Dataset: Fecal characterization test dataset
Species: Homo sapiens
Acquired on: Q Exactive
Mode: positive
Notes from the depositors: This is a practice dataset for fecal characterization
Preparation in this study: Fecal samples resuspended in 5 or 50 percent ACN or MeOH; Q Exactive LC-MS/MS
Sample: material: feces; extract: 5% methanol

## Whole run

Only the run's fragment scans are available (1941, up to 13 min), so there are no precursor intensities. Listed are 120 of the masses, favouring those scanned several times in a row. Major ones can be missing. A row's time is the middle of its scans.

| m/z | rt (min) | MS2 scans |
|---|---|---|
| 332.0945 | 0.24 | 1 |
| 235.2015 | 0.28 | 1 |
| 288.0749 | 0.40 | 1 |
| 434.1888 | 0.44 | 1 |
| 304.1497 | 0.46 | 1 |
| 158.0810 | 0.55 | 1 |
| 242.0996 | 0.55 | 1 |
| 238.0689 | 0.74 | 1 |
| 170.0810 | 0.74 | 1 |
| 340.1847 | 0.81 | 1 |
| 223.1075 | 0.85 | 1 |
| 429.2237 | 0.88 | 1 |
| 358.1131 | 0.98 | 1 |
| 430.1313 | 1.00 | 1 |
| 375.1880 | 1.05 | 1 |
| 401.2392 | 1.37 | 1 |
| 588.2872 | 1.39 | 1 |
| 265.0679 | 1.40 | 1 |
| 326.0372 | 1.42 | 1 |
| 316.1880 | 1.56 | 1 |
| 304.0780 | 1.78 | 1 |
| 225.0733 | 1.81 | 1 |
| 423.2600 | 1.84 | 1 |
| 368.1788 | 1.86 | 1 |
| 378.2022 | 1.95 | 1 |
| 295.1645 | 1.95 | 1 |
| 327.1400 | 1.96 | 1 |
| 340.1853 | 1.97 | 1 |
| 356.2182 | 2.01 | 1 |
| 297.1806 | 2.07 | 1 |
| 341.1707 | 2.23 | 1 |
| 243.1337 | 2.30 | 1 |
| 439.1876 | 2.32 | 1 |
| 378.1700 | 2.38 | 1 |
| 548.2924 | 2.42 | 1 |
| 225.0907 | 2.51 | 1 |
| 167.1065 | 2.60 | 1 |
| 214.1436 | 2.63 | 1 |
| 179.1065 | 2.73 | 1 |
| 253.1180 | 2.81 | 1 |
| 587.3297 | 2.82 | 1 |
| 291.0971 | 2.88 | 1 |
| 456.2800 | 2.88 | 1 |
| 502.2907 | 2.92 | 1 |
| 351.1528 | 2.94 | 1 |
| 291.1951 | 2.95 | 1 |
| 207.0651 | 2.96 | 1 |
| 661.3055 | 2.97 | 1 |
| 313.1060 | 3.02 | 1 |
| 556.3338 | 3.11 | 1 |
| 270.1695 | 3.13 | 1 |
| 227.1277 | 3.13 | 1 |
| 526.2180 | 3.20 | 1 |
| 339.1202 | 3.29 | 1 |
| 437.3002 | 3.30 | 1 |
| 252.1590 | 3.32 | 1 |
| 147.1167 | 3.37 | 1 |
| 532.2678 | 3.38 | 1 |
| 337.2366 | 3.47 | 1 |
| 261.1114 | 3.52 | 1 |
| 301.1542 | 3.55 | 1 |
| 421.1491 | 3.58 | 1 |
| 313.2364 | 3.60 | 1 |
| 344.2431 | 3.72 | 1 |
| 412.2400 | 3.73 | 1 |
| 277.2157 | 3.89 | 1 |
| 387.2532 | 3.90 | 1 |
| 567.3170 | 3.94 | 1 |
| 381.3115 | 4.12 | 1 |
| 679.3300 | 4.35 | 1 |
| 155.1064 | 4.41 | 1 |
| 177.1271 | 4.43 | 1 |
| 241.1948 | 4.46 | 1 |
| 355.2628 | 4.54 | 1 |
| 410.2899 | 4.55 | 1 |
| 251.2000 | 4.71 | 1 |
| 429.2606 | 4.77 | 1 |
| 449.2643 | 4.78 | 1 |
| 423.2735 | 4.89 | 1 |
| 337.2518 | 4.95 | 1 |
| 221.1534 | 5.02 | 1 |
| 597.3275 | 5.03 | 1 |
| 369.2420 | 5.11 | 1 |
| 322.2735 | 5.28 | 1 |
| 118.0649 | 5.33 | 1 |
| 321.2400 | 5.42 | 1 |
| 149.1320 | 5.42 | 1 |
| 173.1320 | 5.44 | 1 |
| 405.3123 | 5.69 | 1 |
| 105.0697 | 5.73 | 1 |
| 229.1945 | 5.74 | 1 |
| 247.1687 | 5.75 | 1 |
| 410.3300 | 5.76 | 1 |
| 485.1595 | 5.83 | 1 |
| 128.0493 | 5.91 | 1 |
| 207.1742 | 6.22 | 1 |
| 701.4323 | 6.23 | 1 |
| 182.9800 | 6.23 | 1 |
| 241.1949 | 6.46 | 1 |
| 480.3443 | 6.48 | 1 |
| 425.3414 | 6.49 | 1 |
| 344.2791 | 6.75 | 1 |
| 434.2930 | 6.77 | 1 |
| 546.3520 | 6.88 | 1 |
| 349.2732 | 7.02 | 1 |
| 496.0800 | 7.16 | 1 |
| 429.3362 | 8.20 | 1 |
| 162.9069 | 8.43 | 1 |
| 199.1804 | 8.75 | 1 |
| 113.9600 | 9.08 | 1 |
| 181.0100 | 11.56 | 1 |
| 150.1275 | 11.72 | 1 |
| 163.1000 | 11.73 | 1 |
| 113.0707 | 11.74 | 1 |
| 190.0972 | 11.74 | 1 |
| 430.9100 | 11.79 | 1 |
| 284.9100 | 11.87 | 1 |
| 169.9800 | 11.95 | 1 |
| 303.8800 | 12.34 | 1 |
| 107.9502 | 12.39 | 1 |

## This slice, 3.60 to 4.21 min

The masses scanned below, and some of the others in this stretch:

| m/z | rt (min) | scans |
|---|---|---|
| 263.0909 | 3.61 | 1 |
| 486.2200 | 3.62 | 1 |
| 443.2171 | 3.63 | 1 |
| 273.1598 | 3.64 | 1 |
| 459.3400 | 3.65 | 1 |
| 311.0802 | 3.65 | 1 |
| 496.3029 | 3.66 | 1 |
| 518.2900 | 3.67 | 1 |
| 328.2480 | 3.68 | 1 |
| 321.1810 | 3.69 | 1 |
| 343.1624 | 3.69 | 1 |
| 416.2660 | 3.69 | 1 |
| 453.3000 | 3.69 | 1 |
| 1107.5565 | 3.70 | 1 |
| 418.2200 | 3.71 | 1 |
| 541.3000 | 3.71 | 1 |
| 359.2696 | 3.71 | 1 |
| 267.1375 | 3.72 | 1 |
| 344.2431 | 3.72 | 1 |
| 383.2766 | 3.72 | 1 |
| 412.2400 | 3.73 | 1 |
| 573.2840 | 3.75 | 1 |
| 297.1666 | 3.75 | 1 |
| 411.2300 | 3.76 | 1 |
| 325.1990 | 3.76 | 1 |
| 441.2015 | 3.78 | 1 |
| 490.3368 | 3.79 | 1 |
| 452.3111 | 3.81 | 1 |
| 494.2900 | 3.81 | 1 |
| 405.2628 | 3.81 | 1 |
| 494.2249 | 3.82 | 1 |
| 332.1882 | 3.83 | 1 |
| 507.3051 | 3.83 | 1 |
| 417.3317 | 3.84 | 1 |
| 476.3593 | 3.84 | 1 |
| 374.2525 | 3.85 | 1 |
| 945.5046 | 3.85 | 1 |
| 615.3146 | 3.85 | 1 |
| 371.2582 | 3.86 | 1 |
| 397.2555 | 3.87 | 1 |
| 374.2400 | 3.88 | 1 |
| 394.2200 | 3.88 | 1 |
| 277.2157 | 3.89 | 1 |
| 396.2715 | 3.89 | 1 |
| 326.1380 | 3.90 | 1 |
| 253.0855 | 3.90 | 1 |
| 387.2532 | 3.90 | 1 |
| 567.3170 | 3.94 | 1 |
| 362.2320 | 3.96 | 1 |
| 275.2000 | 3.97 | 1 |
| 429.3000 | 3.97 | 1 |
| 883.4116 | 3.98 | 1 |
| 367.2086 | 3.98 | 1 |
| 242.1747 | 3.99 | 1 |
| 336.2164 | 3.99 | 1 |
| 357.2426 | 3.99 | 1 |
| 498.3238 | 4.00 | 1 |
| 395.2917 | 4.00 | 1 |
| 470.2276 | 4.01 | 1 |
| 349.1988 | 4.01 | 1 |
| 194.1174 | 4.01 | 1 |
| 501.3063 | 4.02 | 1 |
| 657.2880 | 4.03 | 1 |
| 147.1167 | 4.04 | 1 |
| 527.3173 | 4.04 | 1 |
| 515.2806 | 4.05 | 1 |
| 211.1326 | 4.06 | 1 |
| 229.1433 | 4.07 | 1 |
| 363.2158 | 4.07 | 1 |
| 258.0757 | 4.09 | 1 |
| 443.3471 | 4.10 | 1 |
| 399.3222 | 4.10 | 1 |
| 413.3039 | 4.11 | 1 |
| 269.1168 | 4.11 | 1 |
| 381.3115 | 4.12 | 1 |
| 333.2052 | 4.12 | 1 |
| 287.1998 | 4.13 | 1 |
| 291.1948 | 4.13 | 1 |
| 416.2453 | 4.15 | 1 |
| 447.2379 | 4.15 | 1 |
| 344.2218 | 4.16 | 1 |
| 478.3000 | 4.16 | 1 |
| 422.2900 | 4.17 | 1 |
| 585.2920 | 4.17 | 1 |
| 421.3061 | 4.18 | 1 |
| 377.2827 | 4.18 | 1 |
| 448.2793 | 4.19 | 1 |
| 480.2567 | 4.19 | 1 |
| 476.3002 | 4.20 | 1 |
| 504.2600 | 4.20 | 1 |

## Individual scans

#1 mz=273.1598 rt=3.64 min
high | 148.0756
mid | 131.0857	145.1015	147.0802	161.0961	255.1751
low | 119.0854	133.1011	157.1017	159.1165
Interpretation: Tentative composition C16H21N2O2+. This spectrum alone may not be enough to confirm it.
Peak assignments: 119.0854: C9H11+; 131.0857: C10H11+; 133.1011: C10H13+; 145.1015: C11H13+; 147.0802: C10H11O+; 148.0756: C9H10NO+; 157.1017: C12H13+; 159.1165: C12H15+; 161.0961: C11H13O+

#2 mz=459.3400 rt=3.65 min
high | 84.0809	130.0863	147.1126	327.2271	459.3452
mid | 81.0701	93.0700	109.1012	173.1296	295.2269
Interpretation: Likely formula C24H46N2O6 ([M+H]+, ion C24H47N2O6+). Likely class: Carboxylic acids and derivatives.
Peak assignments: 81.0701: C6H9+; 84.0809: C5H10N+; 93.0700: C7H9+; 109.1012: C8H13+; 130.0863: C6H12NO2+; 147.1126: C6H15N2O2+; 295.2269: C18H31O3+; 327.2271: C17H31N2O4+; 459.3452: precursor

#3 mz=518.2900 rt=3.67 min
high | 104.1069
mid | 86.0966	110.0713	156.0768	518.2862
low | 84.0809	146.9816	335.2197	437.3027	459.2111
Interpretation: By mass alone: 156.0768 C6H10N3O2+, 110.0713 C5H8N3+, 104.1069 C5H14NO+, 86.0966 C5H12N+, 84.0809 C5H10N+. Possible markers: 110.0713 (histidine immonium), 104.1069 (choline).

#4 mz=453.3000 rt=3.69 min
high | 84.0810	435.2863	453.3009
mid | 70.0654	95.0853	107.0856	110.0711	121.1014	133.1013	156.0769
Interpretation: By mass alone: 156.0769 C6H10N3O2+, 133.1013 C10H13+, 121.1014 C9H13+, 110.0711 C5H8N3+, 107.0856 C8H11+, 95.0853 C7H11+, 84.0810 C5H10N+, 70.0654 C4H8N+. Possible markers: 110.0711 (histidine immonium), 84.0810 (lysine or pipecolate immonium), 70.0654 (proline immonium).

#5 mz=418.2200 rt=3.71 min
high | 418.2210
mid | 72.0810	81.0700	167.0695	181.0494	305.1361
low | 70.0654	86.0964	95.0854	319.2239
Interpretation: By mass alone: 95.0854 C7H11+, 86.0964 C5H12N+, 81.0700 C6H9+, 72.0810 C4H10N+, 70.0654 C4H8N+. Possible markers: 86.0964 (leucine or isoleucine immonium), 70.0654 (proline immonium).

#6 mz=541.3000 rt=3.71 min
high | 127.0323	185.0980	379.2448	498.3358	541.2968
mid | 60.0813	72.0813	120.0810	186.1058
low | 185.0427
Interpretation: By mass alone: 120.0810 C8H10N+, 72.0813 C4H10N+, 60.0813 C3H10N+.

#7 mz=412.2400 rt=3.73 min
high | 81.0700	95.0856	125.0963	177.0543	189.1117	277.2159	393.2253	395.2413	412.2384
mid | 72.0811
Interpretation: By mass alone: 125.0963 C8H13O+, 95.0856 C7H11+, 81.0700 C6H9+, 72.0811 C4H10N+.

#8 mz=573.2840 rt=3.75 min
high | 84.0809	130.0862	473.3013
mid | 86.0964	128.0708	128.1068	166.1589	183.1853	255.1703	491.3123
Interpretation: By mass alone: 166.1589 C11H20N+, 130.0862 C6H12NO2+, 128.1068 C7H14NO+, 128.0708 C6H10NO2+, 86.0964 C5H12N+, 84.0809 C5H10N+. Possible markers: 84.0809 (lysine or pipecolate immonium).

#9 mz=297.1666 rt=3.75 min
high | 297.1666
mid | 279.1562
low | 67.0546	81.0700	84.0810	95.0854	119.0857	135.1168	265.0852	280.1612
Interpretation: Mass differences fit H2O to 279.1562. By mass alone: 135.1168 C10H15+, 119.0857 C9H11+, 95.0854 C7H11+, 84.0810 C5H10N+, 81.0700 C6H9+, 67.0546 C5H7+. Possible markers: 84.0810 (lysine or pipecolate immonium).

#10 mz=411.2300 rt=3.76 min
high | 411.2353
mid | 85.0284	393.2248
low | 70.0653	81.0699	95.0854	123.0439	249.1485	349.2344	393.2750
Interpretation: By mass alone: 123.0439 C7H7O2+, 95.0854 C7H11+, 85.0284 C4H5O2+, 81.0699 C6H9+, 70.0653 C4H8N+. Possible markers: 70.0653 (proline immonium).

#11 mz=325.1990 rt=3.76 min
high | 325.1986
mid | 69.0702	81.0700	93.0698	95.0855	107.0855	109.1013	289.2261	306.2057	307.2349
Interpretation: By mass alone: 109.1013 C8H13+, 107.0855 C8H11+, 95.0855 C7H11+, 93.0698 C7H9+, 81.0700 C6H9+, 69.0702 C5H9+.

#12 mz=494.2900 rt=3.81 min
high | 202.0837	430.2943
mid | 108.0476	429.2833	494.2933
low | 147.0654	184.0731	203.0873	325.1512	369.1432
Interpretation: By mass alone: 147.0654 C6H11O4+.

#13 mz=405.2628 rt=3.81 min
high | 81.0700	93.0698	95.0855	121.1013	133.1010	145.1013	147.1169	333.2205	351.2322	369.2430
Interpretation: Likely formula C24H36O5 ([M+H]+, ion C24H37O5+). A better scan would help confirm this.
Peak assignments: 81.0700: C6H9+; 93.0698: C7H9+; 95.0855: C7H11+; 121.1013: C9H13+; 133.1010: C10H13+; 145.1013: C11H13+; 147.1169: C11H15+; 333.2205: C24H29O+; 351.2322: C24H31O2+ (3 H2O lost); 369.2430: C24H33O3+ (2 H2O lost)

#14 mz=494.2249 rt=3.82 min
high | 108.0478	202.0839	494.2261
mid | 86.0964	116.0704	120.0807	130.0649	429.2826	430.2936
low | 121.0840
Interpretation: By mass alone: 130.0649 C9H8N+, 120.0807 C8H10N+, 116.0704 C5H10NO2+, 86.0964 C5H12N+. Possible markers: 130.0649 (indole methylene), 120.0807 (phenylalanine immonium).

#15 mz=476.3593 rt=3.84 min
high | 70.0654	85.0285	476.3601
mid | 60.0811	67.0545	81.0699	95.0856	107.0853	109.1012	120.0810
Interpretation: Tentatively the lipid CAR 18:0;O3 (C25H49NO7, [M+H]+).
Peak assignments: 60.0811: C3H10N+; 67.0545: C5H7+; 70.0654: C4H8N+; 81.0699: C6H9+; 85.0285: C4H5O2+; 95.0856: C7H11+; 107.0853: C8H11+; 109.1012: C8H13+; 120.0810: C8H10N+; 476.3601: precursor

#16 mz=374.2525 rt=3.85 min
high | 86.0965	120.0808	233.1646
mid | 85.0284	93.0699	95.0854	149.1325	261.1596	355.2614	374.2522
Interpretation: By mass alone: 149.1325 C11H17+, 120.0808 C8H10N+, 95.0854 C7H11+, 93.0699 C7H9+, 86.0965 C5H12N+, 85.0284 C4H5O2+. Possible markers: 120.0808 (phenylalanine immonium), 86.0965 (leucine or isoleucine immonium).

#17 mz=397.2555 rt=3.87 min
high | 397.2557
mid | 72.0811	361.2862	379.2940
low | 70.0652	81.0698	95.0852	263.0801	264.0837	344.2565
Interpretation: By mass alone: 95.0852 C7H11+, 81.0698 C6H9+, 72.0811 C4H10N+, 70.0652 C4H8N+. Possible markers: 70.0652 (proline immonium).

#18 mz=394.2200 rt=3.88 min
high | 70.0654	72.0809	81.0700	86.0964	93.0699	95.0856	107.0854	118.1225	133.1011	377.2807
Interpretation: Tentative composition C19H33NNaO6+. This ion alone may not settle the call.
Peak assignments: 70.0654: C4H8N+; 72.0809: C4H10N+; 81.0700: C6H9+; 86.0964: C5H12N+; 93.0699: C7H9+; 95.0856: C7H11+; 107.0854: C8H11+; 118.1225: C6H16NO+; 133.1011: C10H13+

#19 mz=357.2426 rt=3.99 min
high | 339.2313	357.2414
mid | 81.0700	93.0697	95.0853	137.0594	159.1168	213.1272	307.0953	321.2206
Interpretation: Ion formula C23H33O3+; adduct and structure open.
Peak assignments: 81.0700: C6H9+; 93.0697: C7H9+; 95.0853: C7H11+; 137.0594: C8H9O2+; 159.1168: C12H15+; 213.1272: C15H17O+; 321.2206: C23H29O+ (2 H2O lost); 339.2313: C23H31O2+ (H2O lost); 357.2414: precursor
Structure candidates, most likely first: Digitoxigenin, CC12CCC(O)CC1CCC1C2CCC2(C)C(C3=CC(=O)OC3)CCC12O as [M+H-H2O]+ 0.11; beta-Anhydroepidigitoxigenin, CC12CCC3C(CCC4CC(O)CCC43C)C1=CCC2C1=CC(=O)OC1 as [M+H]+ 0.10; Rostafuroxin, CC12CCC(O)CC1CCC1C2CCC2(C)C(O)(c3ccoc3)CCC12O as [M+H-H2O]+ 0.09; CC12CCC(O)CC1CCC1C2CCC2(C)C(c3ccoc3)CC3OC312 as [M+H]+ 0.08; C=C1CCC2(CCC3C4CC(O)C5=CC(=O)CCC5(C)C4CCC32C)O1 as [M+H]+ 0.03; other 0.59

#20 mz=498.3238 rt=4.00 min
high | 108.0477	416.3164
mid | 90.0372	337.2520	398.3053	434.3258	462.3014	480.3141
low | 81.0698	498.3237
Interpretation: Likely formula C27H47NO5S ([M+H]+, ion C27H48NO5S+). Likely class: Steroids and steroid derivatives.
Peak assignments: 81.0698: C6H9+; 90.0372: C3H8NS+; 108.0477: C3H10NOS+; 337.2520: C24H33O+; 398.3053: C26H40NO2+; 416.3164: C26H42NO3+; 434.3258: C26H44NO4+ (CH4OS lost); 480.3141: C27H46NO4S+ (H2O lost); 498.3237: precursor
Structure candidates for C27H47NO5S [M+H]+, most likely first: CC(CCC(=O)NCCS(C)=O)C1CCC2C3C(O)CC4CC(O)CCC4(C)C3CC(O)C12C 0.19; CC(CCC(=O)NCCS(C)=O)C1CCC2C3C(O)C(O)C4CC(O)CCC4(C)C3CCC12C (in silico) 0.11; other 0.70

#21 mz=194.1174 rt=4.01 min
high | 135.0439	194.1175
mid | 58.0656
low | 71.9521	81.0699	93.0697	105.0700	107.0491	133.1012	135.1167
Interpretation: Ion formula C11H16NO2+; adduct and structure open.
Peak assignments: 58.0656: C3H8N+; 81.0699: C6H9+; 93.0697: C7H9+; 105.0700: C8H9+ (C3H7NO2 lost); 107.0491: C7H7O+ (C4H9NO lost); 133.1012: C10H13+ (CH3NO2 lost); 135.0439: C8H7O2+ (C3H9N lost); 135.1167: C10H15+ (CHNO2 lost); 194.1175: precursor

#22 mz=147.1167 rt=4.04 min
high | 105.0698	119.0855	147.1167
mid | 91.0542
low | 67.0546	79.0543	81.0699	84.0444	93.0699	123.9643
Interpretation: Ion formula C11H15+; adduct and structure open. Possibly formed in the source.
Peak assignments: 67.0546: C5H7+ (C6H8 lost); 79.0543: C6H7+ (C5H8 lost); 81.0699: C6H9+ (C5H6 lost); 91.0542: C7H7+ (C4H8 lost); 93.0699: C7H9+ (C4H6 lost); 105.0698: C8H9+ (C3H6 lost); 119.0855: C9H11+ (C2H4 lost); 147.1167: precursor

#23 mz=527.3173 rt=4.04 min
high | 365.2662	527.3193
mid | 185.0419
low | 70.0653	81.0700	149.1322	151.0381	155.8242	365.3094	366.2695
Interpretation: Likely formula C26H48O9 ([M+Na]+, ion C26H48NaO9+).
Peak assignments: 185.0419: C6H10NaO5+; 365.2662: C20H38NaO4+; 527.3193: precursor

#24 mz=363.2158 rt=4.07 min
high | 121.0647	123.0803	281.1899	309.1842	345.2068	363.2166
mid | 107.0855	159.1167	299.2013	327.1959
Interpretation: Likely formula C21H30O5 ([M+H]+, ion C21H31O5+). Likely class: Steroids and steroid derivatives.
Peak assignments: 107.0855: C8H11+; 121.0647: C8H9O+; 123.0803: C8H11O+; 159.1167: C12H15+; 281.1899: C20H25O+; 299.2013: C20H27O2+ (CH2O2 + H2O lost); 309.1842: C21H25O2+ (3 H2O lost); 327.1959: C21H27O3+ (2 H2O lost); 345.2068: C21H29O4+ (H2O lost); 363.2166: precursor
Structure candidates for C21H30O5 [M+H]+, most likely first: Hydrocortisone, CC12CCC(=O)C=C1CCC1C2C(O)CC2(C)C1CCC2(O)C(=O)CO 0.13; 6-Hydroxycorticosterone, CC12CCC(=O)C=C1C(O)CC1C2C(O)CC2(C)C(C(=O)CO)CCC12 0.07; CC12CCC(=O)C=C1CCC1C2C(O)CC2(C=O)C(C(O)CO)CCC12 0.06; CC12CCC(=O)C=C1CCC1C2C(O)CC2(C)C(C(=O)C(O)O)CCC12 0.05; other 0.69

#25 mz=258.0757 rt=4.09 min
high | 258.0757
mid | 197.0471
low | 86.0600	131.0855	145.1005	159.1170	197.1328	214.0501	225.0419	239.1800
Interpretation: Likely formula C14H11NO4 ([M+H]+, ion C14H12NO4+).
Peak assignments: 197.0471: C12H7NO2+•; 214.0501: C12H8NO3+ (C2H4O lost); 225.0419: C13H7NO3+•; 258.0757: precursor
Structure candidates for C14H11NO4 [M+H]+, most likely first: 1,2-dimethoxyphenoxazin-3-one, COc1c2nc3ccccc3oc-2cc(=O)c1OC 0.05; COc1ccc2c(c1OC)C(=O)c1c[nH]cc1C2=O (in silico) 0.05; other 0.90

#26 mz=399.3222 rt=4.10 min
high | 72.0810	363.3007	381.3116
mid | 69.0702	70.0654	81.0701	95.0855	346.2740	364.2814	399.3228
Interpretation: Likely formula C22H42N2O4 ([M+H]+, ion C22H43N2O4+).
Peak assignments: 69.0702: C5H9+; 70.0654: C4H8N+; 72.0810: C4H10N+; 81.0701: C6H9+; 95.0855: C7H11+; 346.2740: C22H36NO2+ (2 H2O + NH3 lost); 363.3007: C22H39N2O2+ (2 H2O lost); 381.3116: C22H41N2O3+ (H2O lost); 399.3228: precursor

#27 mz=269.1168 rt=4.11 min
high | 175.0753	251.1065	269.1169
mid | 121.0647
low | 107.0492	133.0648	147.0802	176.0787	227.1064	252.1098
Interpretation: Ion formula C17H17O3+; adduct and structure open.
Peak assignments: 107.0492: C7H7O+; 121.0647: C8H9O+; 133.0648: C9H9O+; 147.0802: C10H11O+; 175.0753: C11H11O2+ (C6H6O lost); 251.1065: C17H15O2+ (H2O lost); 269.1169: precursor

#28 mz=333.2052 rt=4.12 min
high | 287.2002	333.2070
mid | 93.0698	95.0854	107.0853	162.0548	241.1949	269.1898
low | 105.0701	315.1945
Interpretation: Likely formula C20H28O4 ([M+H]+, ion C20H29O4+).
Peak assignments: 93.0698: C7H9+; 95.0854: C7H11+; 105.0701: C8H9+; 107.0853: C8H11+; 241.1949: C18H25+ (C2H4O4 lost); 269.1898: C19H25O+ (CH2O2 + H2O lost); 287.2002: C19H27O2+ (CH2O2 lost); 315.1945: C20H27O3+ (H2O lost); 333.2070: precursor
Structure candidates for C20H28O4 [M+H]+, most likely first: pinusolidic acid, C=C1CCC2C(C)(C(=O)O)CCCC2(C)C1CCC1=CCOC1=O 0.11; other 0.89

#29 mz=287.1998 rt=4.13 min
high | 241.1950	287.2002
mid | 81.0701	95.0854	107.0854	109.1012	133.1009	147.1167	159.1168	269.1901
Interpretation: Ion formula C19H27O2+; adduct and structure open.
Peak assignments: 81.0701: C6H9+; 95.0854: C7H11+; 107.0854: C8H11+; 109.1012: C8H13+; 133.1009: C10H13+; 147.1167: C11H15+; 159.1168: C12H15+; 241.1950: C18H25+ (CH2O2 lost); 269.1901: C19H25O+ (H2O lost); 287.2002: precursor

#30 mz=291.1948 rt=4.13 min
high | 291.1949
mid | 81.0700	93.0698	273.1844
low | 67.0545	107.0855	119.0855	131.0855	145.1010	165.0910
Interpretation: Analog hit: FA 18:2;O3 | [M+H-2H2O]+ | delta -2.0157 | -H2. Ion formula C18H27O3+. The formula is firmer than the structure.
Peak assignments: 67.0545: C5H7+; 81.0700: C6H9+; 93.0698: C7H9+; 107.0855: C8H11+; 119.0855: C9H11+; 131.0855: C10H11+; 145.1010: C11H13+; 273.1844: C18H25O2+ (H2O lost); 291.1949: precursor

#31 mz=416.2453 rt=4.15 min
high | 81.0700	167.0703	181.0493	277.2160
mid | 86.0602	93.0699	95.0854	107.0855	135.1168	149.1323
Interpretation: Level 4: C21H37NO5S | [M+H]+.
Peak assignments: 81.0700: C6H9+; 86.0602: C4H8NO+; 93.0699: C7H9+; 95.0854: C7H11+; 107.0855: C8H11+; 135.1168: C10H15+; 149.1323: C11H17+; 167.0703: C9H11O3+; 181.0493: C9H9O4+; 277.2160: C18H29O2+

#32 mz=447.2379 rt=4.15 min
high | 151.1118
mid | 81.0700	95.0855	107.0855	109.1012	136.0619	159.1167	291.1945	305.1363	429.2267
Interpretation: Ion formula C25H35O7+; adduct and structure open.
Peak assignments: 81.0700: C6H9+; 95.0855: C7H11+; 107.0855: C8H11+; 109.1012: C8H13+; 151.1118: C10H15O+; 159.1167: C12H15+; 291.1945: C18H27O3+; 429.2267: C25H33O6+ (H2O lost)

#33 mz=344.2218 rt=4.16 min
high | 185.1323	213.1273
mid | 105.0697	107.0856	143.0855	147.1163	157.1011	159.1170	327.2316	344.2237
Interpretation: Ion formula C21H30NO3+; adduct and structure open.
Peak assignments: 105.0697: C8H9+; 107.0856: C8H11+; 143.0855: C11H11+; 147.1163: C11H15+; 157.1011: C12H13+; 159.1170: C12H15+; 185.1323: C14H17+; 213.1273: C15H17O+; 344.2237: precursor

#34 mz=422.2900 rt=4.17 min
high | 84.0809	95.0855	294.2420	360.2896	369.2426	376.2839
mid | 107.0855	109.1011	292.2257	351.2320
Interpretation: Ion formula C24H40NO5+; adduct and structure open.
Peak assignments: 95.0855: C7H11+; 107.0855: C8H11+; 109.1011: C8H13+; 294.2420: C18H32NO2+; 351.2320: C24H31O2+; 360.2896: C23H38NO2+ (CH2O3 lost); 369.2426: C24H33O3+ (2 H2O + NH3 lost); 376.2839: C23H38NO3+ (CH2O2 lost)

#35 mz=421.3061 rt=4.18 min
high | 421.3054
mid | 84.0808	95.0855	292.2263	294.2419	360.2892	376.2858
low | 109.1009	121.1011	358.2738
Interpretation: Tentative composition C24H41N2O4+.
Peak assignments: 84.0808: C5H10N+; 95.0855: C7H11+; 109.1009: C8H13+; 121.1011: C9H13+; 292.2263: C18H30NO2+; 294.2419: C18H32NO2+; 358.2738: C23H36NO2+ (CH5NO2 lost); 360.2892: C23H38NO2+ (CH3NO2 lost); 376.2858: C23H38NO3+ (CH3NO lost); 421.3054: precursor

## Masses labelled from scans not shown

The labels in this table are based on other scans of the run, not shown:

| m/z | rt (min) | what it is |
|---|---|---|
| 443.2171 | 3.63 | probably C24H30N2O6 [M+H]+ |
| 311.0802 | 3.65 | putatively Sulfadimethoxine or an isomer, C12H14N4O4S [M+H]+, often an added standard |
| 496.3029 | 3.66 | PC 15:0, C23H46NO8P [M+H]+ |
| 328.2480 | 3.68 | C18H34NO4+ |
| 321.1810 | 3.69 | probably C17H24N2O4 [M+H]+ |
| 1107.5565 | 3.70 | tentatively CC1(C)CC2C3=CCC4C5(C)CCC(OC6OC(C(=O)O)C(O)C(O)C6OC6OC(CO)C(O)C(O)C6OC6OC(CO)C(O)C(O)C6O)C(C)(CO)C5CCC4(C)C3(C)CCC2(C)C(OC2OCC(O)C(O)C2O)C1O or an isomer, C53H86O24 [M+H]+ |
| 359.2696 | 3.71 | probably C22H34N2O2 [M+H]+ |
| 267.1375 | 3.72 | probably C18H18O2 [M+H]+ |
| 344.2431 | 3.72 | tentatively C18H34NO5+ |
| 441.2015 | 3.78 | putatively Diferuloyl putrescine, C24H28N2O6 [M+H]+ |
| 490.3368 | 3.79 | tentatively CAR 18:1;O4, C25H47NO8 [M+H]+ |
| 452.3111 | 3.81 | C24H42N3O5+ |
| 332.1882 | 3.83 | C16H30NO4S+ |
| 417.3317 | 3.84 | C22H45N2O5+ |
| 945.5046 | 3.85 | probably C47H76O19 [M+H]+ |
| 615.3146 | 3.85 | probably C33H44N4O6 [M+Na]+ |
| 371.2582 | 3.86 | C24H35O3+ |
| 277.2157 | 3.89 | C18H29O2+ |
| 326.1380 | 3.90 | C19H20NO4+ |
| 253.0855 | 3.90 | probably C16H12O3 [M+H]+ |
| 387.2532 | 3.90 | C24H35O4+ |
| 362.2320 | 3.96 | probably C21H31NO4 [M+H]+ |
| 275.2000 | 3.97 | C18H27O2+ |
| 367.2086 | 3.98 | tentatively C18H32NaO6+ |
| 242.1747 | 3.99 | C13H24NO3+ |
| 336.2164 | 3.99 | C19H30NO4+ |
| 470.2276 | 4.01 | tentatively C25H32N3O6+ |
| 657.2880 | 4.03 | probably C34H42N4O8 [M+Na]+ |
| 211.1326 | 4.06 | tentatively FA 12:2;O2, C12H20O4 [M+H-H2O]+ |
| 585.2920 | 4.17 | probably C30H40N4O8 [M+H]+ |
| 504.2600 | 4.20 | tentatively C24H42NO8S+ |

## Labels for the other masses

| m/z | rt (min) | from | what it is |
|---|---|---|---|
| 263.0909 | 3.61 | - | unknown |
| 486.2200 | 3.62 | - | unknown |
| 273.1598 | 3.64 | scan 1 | tentatively C16H21N2O2+ |
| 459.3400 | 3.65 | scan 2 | probably C24H46N2O6 [M+H]+ |
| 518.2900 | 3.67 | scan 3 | unknown |
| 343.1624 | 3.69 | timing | probably [M+Na]+ of the molecule that gives 321.1810 (C17H24N2O4) |
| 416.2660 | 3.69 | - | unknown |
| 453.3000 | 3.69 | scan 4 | unknown |
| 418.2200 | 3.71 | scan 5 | unknown |
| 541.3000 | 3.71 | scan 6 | unknown |
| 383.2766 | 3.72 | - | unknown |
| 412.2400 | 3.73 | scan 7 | unknown |
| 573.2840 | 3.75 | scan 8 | unknown |
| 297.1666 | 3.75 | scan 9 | unknown |
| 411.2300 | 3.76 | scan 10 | unknown |
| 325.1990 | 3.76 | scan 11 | unknown |
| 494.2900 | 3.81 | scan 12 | unknown |
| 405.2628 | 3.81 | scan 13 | probably C24H36O5 [M+H]+ |
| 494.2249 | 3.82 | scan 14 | unknown |
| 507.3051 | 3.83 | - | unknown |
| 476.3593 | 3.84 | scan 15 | tentatively CAR 18:0;O3, C25H49NO7 [M+H]+ |
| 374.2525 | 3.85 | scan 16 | unknown |
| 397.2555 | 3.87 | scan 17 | unknown |
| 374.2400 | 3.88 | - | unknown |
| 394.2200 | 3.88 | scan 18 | tentatively C19H33NNaO6+ |
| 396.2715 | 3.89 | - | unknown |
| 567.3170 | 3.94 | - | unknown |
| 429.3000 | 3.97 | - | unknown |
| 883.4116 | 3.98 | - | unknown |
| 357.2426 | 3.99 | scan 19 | C23H33O3+ |
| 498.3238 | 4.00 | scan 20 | probably C27H47NO5S [M+H]+ |
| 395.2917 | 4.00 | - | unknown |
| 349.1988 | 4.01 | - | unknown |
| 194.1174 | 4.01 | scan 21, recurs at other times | C11H16NO2+ (perhaps background, or a peak's tail) |
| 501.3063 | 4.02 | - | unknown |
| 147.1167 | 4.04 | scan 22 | C11H15+ |
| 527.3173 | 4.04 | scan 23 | probably C26H48O9 [M+Na]+ |
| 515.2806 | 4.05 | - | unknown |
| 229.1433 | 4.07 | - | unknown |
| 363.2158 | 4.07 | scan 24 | probably C21H30O5 [M+H]+ |
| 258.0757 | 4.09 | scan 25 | probably C14H11NO4 [M+H]+ |
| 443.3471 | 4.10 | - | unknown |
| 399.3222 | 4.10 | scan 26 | probably C22H42N2O4 [M+H]+ |
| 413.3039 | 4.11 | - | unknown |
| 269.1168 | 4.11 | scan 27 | C17H17O3+ |
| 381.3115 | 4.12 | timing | probably [M+H-H2O]+ of the molecule that gives 399.3222 (C22H42N2O4) |
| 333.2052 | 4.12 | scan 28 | probably C20H28O4 [M+H]+ |
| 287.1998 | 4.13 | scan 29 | C19H27O2+ |
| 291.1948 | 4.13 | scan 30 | C18H27O3+ |
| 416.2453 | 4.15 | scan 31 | probably C21H37NO5S [M+H]+ |
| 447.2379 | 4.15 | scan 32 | C25H35O7+ |
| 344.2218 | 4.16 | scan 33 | C21H30NO3+ |
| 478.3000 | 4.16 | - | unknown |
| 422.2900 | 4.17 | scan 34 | C24H40NO5+ |
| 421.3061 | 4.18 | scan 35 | tentatively C24H41N2O4+ |
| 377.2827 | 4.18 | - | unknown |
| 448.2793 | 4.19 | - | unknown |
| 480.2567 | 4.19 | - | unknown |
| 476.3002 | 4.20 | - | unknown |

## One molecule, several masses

- At 3.69 min, 2 masses probably come from one molecule, C17H24N2O4: 321.1810 [M+H]+ and 343.1624 [M+Na]+.
- At 4.10 min, 2 masses probably come from one molecule, C22H42N2O4: 399.3222 [M+H]+ and 381.3115 [M+H-H2O]+.